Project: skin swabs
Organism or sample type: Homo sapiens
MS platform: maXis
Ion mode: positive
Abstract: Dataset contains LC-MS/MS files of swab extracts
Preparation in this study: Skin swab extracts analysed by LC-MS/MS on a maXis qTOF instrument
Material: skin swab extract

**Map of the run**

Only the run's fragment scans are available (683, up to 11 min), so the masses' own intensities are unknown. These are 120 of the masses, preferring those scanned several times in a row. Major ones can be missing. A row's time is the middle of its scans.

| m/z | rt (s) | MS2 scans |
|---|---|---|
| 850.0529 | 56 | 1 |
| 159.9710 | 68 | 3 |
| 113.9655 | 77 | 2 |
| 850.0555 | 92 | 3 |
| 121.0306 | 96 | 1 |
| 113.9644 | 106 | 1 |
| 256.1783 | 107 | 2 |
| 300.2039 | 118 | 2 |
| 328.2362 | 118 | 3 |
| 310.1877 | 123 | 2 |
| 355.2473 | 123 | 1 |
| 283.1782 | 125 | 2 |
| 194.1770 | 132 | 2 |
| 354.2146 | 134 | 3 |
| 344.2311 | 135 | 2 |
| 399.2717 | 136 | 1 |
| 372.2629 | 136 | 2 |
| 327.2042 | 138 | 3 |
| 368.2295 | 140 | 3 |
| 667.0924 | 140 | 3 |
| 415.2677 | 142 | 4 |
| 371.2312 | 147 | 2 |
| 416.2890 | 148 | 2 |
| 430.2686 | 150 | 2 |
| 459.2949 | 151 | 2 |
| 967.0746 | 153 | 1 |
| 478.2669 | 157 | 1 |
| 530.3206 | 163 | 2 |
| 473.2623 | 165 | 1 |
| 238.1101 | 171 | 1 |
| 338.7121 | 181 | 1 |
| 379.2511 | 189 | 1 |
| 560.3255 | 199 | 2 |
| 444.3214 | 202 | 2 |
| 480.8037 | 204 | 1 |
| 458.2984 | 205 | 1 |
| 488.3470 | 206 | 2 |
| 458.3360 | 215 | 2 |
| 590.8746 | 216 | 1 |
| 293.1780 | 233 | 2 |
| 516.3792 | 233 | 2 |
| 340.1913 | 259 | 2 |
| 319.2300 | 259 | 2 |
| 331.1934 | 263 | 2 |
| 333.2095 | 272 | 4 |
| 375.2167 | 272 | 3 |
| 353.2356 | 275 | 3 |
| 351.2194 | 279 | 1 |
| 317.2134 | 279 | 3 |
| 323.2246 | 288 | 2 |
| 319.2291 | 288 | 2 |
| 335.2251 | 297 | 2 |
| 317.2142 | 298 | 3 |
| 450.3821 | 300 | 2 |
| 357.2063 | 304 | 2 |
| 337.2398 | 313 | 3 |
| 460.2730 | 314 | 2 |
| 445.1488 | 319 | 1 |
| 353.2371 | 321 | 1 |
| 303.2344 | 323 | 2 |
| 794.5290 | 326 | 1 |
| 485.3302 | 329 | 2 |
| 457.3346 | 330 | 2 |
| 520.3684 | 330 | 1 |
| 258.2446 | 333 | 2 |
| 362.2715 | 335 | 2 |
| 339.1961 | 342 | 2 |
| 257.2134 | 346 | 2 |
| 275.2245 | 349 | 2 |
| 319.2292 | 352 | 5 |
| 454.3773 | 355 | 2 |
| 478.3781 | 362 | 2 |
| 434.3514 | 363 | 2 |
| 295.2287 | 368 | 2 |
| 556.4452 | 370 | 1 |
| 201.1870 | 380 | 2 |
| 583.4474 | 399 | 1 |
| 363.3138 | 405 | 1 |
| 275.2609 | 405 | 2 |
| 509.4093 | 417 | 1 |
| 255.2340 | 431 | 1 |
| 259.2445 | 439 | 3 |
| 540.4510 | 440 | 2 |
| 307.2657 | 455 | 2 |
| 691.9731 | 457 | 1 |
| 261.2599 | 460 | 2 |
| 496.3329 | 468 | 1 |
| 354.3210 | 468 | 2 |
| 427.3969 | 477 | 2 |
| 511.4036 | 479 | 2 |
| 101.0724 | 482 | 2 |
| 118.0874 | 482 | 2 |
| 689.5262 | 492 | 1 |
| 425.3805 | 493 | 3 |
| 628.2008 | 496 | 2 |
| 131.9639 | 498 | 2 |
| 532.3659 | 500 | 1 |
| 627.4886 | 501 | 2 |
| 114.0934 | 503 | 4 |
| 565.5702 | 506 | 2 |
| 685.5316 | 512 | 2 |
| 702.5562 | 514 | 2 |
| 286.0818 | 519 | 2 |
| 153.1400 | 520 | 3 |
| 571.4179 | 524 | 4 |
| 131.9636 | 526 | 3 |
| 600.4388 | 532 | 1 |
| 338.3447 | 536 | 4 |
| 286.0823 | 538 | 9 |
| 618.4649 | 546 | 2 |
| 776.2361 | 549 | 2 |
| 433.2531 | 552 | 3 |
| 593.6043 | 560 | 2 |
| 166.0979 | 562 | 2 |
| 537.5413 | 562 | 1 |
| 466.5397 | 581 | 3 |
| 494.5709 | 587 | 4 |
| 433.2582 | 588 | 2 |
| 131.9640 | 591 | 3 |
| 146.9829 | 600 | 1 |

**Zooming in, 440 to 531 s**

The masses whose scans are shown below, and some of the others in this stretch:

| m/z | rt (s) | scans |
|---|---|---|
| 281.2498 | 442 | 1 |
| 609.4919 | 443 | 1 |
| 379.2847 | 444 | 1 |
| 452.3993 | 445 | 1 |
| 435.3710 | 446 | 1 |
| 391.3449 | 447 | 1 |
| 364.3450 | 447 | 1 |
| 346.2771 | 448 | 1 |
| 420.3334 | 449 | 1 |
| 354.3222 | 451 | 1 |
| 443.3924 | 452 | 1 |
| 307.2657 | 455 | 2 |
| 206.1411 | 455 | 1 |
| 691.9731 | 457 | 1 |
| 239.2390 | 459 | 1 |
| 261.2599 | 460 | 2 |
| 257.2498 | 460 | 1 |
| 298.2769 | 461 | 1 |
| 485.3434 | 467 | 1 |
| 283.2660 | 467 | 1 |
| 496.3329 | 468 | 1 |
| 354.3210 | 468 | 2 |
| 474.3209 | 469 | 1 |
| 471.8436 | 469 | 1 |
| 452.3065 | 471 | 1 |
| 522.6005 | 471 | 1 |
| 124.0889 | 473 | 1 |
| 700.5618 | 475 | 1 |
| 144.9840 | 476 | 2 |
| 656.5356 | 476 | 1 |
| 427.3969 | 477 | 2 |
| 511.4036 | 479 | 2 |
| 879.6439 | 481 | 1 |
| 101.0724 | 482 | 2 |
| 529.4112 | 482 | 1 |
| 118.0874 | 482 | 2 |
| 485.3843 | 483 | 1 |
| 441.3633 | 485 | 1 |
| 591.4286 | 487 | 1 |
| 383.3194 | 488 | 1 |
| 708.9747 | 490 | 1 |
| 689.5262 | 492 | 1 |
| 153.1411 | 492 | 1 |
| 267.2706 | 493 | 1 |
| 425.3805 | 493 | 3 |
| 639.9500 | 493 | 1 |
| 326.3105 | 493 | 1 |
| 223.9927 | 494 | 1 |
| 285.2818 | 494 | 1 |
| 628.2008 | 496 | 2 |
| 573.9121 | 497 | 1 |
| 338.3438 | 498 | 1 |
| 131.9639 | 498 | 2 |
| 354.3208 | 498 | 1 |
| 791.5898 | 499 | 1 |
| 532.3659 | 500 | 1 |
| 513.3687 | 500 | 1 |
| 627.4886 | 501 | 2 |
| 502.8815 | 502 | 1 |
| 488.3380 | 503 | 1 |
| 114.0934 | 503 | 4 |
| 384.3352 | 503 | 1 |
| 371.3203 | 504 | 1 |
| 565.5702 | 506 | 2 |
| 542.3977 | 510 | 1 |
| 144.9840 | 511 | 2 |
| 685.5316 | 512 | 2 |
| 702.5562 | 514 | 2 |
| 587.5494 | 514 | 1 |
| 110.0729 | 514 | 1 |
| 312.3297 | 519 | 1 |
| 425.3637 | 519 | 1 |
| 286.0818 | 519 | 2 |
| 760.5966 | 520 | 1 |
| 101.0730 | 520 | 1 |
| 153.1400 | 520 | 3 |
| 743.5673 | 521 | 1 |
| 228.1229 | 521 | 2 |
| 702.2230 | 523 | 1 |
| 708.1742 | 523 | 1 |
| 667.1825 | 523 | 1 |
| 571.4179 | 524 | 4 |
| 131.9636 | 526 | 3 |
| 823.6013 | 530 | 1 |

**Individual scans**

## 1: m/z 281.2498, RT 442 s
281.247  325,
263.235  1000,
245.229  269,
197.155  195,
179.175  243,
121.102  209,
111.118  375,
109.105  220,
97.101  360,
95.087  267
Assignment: Likely the lipid FA 18:2 (C18H32O2, [M+H]+). (p = 0.81).
Peak formulas, by exact mass:
  281.247: C18H33O2+ (precursor)
  263.235: C18H31O+ loss of H2O
  245.229: C18H29+ loss of 2 H2O
  197.155: C12H21O2+ loss of C6H12
  121.102: C9H13+
  111.118: C8H15+
  97.101: C7H13+
  95.087: C7H11+

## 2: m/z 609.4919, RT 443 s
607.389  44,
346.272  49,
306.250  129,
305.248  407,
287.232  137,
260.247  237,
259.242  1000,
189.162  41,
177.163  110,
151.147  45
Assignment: Tentative composition C40H65O4+. This scan alone may not settle the call. (p = 0.87).
Chance of each structure for C20H32O2 [2M+H]+:
  8(14)-Abietenic acid, CC(C)C1C=C2CCC3C(C)(C(=O)O)CCCC3(C)C2CC1 (28%)
  Dihydroisopimaric acid, CCC1(C)CCC2C(=CCC3C(C)(C(=O)O)CCCC23C)C1 (9%)
  CC(C)C1CCC2(C)C(CCC3C4(C)CCCC32OC4=O)C1 (6%)
  other (57%)
Peak formulas, by exact mass:
  305.248: C20H33O2+
  259.242: C19H31+
  189.162: C14H21+
  177.163: C13H21+
  151.147: C11H19+

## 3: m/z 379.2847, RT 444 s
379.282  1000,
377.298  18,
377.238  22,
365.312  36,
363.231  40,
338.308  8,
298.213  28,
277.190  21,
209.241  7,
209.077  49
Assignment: Composition C21H40NaO4+; not identified further. Another ion of the same compound would help confirm this.

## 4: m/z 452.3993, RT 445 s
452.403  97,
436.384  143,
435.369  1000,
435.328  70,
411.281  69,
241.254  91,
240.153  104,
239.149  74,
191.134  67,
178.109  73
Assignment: Tentative composition C24H54NO6+. This scan alone may not settle the call. (p = 0.73).
Chance of each structure for C24H50O6 [M+NH4]+:
  CCCCCCCCCCCCCCOCCOCCOCCOCCOCCO (33%)
  other (67%)
Peak formulas, by exact mass:
  435.369: C24H51O6+ loss of NH3
  241.254: C16H33O+
  239.149: C10H23O6+
  178.109: C7H16NO4+

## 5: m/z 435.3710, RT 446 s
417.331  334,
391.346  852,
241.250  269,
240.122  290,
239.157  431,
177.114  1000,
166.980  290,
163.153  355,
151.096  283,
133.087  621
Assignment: Composition C24H51O6+; not identified further. This scan alone may not settle the call.

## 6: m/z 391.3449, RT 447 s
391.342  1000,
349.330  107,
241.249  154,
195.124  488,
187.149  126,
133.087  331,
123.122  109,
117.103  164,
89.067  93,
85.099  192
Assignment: By mass alone: 117.103 C5H13N2O+, 85.099 C6H13+.

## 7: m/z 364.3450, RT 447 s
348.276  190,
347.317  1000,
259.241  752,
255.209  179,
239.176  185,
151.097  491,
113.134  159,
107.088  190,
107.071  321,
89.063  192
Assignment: Tentative composition C20H46NO4+. Another ion of the same compound would help confirm this. Much of the strong signal is not assigned to this ion.

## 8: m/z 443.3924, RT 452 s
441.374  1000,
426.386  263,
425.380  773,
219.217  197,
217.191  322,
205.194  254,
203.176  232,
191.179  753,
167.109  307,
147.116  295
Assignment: Tentative composition C30H51O2+.

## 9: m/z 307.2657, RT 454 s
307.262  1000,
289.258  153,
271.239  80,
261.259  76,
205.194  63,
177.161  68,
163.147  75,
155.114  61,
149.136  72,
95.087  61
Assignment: Tentative composition C20H35O2+.

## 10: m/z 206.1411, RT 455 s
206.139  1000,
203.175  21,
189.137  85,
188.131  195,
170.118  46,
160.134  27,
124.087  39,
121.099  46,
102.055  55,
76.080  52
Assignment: Tentative composition C9H20NO4+. This scan alone may not settle the call.

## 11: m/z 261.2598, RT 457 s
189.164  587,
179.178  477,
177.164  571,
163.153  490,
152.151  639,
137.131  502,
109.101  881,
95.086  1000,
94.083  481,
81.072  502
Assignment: Composition C19H33+; not identified further. This scan alone may not settle the call. (p = 0.97).
Peak formulas, by exact mass:
  189.164: C14H21+ loss of C5H12
  179.178: C13H23+ loss of C6H10
  177.164: C13H21+ loss of C6H12
  137.131: C10H17+
  109.101: C8H13+
  95.086: C7H11+

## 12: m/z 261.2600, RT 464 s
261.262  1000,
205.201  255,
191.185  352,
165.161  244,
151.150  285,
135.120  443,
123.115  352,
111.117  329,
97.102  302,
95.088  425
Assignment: By mass alone: 111.117 C8H15+, 97.102 C7H13+.

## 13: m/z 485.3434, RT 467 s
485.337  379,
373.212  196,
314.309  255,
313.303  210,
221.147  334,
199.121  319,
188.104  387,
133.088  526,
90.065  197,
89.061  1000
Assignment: By mass alone: 89.061 C4H9O2+. Commonly read as 89.061 (polyethylene glycol unit), though other structures fit.

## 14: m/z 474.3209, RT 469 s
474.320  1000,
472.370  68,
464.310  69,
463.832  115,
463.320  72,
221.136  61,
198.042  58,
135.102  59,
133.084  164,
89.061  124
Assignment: By mass alone: 89.061 C4H9O2+. Commonly read as 89.061 (polyethylene glycol unit), though other structures fit.

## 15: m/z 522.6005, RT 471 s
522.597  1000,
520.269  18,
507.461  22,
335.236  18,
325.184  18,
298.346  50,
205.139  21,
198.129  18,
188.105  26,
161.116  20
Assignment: Tentative composition C36H76N+. This scan alone may not settle the call.

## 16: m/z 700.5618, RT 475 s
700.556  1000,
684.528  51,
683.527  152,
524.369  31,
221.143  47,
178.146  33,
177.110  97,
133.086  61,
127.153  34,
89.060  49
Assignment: Tentative composition C36H78NO11+. This scan alone may not settle the call. (p = 0.74).
Peak formulas, by exact mass:
  700.556: C36H78NO11+ (precursor)
  683.527: C36H75O11+ loss of NH3
  133.086: C6H13O3+
  89.060: C4H9O2+

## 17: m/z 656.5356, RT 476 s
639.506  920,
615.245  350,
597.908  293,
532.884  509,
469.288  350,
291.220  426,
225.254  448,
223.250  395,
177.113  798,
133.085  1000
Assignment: Tentative composition C34H74NO10+. This scan alone may not settle the call. (p = 0.70).
Peak formulas, by exact mass:
  639.506: C34H71O10+ loss of NH3

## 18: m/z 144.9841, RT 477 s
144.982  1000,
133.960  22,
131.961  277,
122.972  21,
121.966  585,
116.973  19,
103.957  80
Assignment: Probably not a sample metabolite as such: chromium adduct ion, CrC2H7NO3+. (p = 0.86)

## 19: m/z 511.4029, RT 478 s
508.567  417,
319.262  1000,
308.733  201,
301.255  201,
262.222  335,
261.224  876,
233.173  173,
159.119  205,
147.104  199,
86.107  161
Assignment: Unknown.

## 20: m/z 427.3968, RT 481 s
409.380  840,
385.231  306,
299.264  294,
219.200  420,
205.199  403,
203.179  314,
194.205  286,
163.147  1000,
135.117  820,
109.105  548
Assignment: Tentative composition C30H51O+.

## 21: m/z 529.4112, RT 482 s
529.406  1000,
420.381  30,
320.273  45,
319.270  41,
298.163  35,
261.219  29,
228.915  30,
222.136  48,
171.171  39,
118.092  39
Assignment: Tentative composition C28H58NaO7+. Another ion of the same compound would help confirm this.

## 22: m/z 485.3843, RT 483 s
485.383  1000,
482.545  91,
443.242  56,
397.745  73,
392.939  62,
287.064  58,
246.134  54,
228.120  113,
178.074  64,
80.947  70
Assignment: Tentative composition C26H54NaO6+. Another ion of the same compound would help confirm this.

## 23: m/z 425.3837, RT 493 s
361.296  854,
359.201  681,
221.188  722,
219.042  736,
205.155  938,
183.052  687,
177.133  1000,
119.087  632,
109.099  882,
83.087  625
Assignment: By mass alone: 83.087 C6H11+.

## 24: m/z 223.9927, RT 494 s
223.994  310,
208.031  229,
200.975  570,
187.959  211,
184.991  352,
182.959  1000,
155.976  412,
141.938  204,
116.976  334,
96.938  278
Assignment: Likely inorganic or metal-containing ion. This scan alone may not settle the call. (p = 0.65)

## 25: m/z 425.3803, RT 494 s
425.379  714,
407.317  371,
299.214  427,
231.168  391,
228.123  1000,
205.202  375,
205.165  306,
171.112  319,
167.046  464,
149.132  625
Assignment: Tentative composition C30H49O+. This scan alone may not settle the call. Much of the strong signal is not assigned to this ion.

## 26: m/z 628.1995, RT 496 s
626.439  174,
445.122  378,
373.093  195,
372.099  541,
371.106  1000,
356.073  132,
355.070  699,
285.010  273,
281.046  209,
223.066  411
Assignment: Likely siloxane background ion. (p = 0.95)

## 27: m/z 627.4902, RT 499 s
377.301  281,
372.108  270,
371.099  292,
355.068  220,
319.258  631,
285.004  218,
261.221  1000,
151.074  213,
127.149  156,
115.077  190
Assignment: By mass alone: 127.149 C9H19+, 115.077 C6H11O2+.

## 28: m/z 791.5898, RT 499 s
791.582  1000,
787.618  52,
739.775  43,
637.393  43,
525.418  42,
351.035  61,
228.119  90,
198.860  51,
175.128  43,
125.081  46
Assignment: Tentative composition C42H84N2O9P+.

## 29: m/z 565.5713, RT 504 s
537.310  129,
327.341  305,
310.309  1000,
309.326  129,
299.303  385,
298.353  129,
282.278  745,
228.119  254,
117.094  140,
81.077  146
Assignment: Likely N-[2-(hexadecanoylamino)ethyl]octadecanamide, CCCCCCCCCCCCCCCCCC(=O)NCCNC(=O)CCCCCCCCCCCCCCC or a close isomer (C36H72N2O2, [M+H]+). (p = 0.73). Likely class: Fatty Acyls. This scan alone may not settle the call.
Peak formulas, by exact mass:
  310.309: C20H40NO+
  309.326: C20H41N2+
  299.303: C18H39N2O+
  282.278: C18H36NO+

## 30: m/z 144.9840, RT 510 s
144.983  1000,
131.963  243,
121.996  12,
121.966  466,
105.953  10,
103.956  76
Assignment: Probably not a sample metabolite as such: chromium adduct ion, CrC2H7NO3+. (p = 0.86)

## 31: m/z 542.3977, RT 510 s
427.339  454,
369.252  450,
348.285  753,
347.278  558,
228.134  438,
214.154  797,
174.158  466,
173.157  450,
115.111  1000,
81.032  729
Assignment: By mass alone: 174.158 C8H20N3O+.

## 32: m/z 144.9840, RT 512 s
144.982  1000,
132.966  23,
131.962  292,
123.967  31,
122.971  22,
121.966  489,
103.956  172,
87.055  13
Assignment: Tentative composition C5H2N2NaS+. This scan alone may not settle the call.

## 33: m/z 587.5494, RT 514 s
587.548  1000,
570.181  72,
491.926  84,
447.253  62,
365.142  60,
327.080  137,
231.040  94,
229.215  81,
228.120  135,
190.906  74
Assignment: Composition C36H72N2NaO2+; not identified further. Another ion of the same compound would help confirm this.

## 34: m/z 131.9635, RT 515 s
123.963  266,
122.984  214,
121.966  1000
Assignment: Likely inorganic or metal-containing ion. This scan alone may not settle the call. (p = 0.78)

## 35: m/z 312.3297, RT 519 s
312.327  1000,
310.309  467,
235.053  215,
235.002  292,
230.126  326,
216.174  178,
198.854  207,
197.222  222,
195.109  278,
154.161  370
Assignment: Tentative composition C20H42NO+. This scan alone may not settle the call.

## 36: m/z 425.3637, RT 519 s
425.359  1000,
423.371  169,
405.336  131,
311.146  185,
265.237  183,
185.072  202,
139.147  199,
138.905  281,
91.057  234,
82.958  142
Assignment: Tentative composition C24H50NaO4+. Another ion of the same compound would help confirm this.

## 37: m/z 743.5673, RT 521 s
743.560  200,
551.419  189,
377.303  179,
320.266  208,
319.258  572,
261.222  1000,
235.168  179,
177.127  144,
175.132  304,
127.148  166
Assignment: By mass alone: 127.148 C9H19+.

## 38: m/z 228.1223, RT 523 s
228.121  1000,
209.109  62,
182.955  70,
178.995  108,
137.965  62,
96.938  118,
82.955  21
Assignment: Composition C9H19NNaO4+; not identified further. Another ion of the same compound would help confirm this.

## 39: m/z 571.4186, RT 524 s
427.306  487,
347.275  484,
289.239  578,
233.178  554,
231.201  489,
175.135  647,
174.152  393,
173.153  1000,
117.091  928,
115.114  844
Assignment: Unknown.

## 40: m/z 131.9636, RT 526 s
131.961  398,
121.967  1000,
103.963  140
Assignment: Likely inorganic or metal-containing ion. This scan alone may not settle the call. (p = 0.78)

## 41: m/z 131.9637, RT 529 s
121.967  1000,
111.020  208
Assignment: Likely inorganic or metal-containing ion. (p = 0.80)

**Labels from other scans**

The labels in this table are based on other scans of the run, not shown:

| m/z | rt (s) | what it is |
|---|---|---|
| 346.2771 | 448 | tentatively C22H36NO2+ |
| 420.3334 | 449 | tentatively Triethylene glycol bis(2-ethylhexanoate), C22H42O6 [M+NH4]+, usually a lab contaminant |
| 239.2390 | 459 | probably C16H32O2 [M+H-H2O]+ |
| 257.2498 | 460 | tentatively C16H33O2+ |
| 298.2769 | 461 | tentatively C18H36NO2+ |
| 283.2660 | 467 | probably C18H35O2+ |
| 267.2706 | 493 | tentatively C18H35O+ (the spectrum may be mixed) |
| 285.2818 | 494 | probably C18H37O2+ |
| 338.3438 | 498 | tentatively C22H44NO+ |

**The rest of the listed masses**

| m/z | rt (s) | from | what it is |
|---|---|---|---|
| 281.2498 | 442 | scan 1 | likely FA 18:2, C18H32O2 [M+H]+ |
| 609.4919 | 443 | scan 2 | tentatively C40H65O4+ |
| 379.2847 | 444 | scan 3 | probably C21H40NaO4+ |
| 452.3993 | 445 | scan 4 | tentatively C24H54NO6+ |
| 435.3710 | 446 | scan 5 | probably C24H51O6+ |
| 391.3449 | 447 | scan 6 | not assigned |
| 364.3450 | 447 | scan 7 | tentatively C20H46NO4+ (the spectrum may be mixed) |
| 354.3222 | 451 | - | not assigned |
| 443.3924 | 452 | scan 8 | tentatively C30H51O2+ |
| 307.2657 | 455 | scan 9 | tentatively C20H35O2+ |
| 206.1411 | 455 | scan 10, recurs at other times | tentatively C9H20NO4+ (perhaps background, or a peak's tail) |
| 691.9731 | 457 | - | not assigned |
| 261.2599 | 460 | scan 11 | probably C19H33+ |
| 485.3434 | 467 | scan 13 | not assigned |
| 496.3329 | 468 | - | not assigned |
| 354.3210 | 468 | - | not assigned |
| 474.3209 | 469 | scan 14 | not assigned |
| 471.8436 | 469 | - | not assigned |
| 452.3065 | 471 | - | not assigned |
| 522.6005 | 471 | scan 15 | tentatively C36H76N+ |
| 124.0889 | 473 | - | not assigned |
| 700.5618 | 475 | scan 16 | tentatively C36H78NO11+ |
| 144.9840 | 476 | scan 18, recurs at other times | probably a chromium adduct ion (perhaps background, or a peak's tail) |
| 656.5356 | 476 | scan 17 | tentatively C34H74NO10+ |
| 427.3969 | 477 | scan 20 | tentatively C30H51O+ |
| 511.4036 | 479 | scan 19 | not assigned |
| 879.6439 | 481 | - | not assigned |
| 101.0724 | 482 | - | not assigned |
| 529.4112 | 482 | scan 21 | tentatively C28H58NaO7+ |
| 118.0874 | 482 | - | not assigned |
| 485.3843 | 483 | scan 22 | tentatively C26H54NaO6+ |
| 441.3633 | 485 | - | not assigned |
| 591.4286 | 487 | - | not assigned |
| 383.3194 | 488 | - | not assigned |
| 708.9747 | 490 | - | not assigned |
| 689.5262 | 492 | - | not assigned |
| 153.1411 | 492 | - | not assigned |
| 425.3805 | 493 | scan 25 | tentatively C30H49O+ (the spectrum may be mixed) |
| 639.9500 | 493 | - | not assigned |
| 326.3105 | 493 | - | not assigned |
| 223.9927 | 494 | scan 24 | probably an inorganic or metal-containing ion |
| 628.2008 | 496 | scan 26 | probably a siloxane background ion |
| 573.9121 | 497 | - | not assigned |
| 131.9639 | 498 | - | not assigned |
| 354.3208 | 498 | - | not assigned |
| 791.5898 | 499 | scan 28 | tentatively C42H84N2O9P+ |
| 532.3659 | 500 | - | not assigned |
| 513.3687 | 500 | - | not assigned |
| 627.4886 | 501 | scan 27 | not assigned |
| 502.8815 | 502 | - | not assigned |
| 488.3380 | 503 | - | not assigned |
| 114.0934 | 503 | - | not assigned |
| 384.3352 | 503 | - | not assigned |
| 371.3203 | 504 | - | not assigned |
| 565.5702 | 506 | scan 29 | likely N-[2-(hexadecanoylamino)ethyl]octadecanamide or an isomer, C36H72N2O2 [M+H]+, usually a lab contaminant |
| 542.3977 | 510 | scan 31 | not assigned |
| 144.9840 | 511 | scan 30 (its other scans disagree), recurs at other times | probably a chromium adduct ion (perhaps background, or a peak's tail) |
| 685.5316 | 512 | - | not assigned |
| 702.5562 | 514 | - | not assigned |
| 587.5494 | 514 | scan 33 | probably C36H72N2NaO2+ |
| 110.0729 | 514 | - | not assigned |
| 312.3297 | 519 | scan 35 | tentatively C20H42NO+ |
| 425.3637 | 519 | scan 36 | tentatively C24H50NaO4+ |
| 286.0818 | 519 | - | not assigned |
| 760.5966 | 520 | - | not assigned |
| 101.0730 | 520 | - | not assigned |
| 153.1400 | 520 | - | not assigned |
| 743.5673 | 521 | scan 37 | not assigned |
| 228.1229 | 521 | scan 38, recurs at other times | probably C9H19NNaO4+ (perhaps background, or a peak's tail) |
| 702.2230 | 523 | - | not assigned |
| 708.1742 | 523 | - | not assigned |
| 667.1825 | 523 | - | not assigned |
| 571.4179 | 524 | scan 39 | not assigned |
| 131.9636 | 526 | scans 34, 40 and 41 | probably an inorganic or metal-containing ion |
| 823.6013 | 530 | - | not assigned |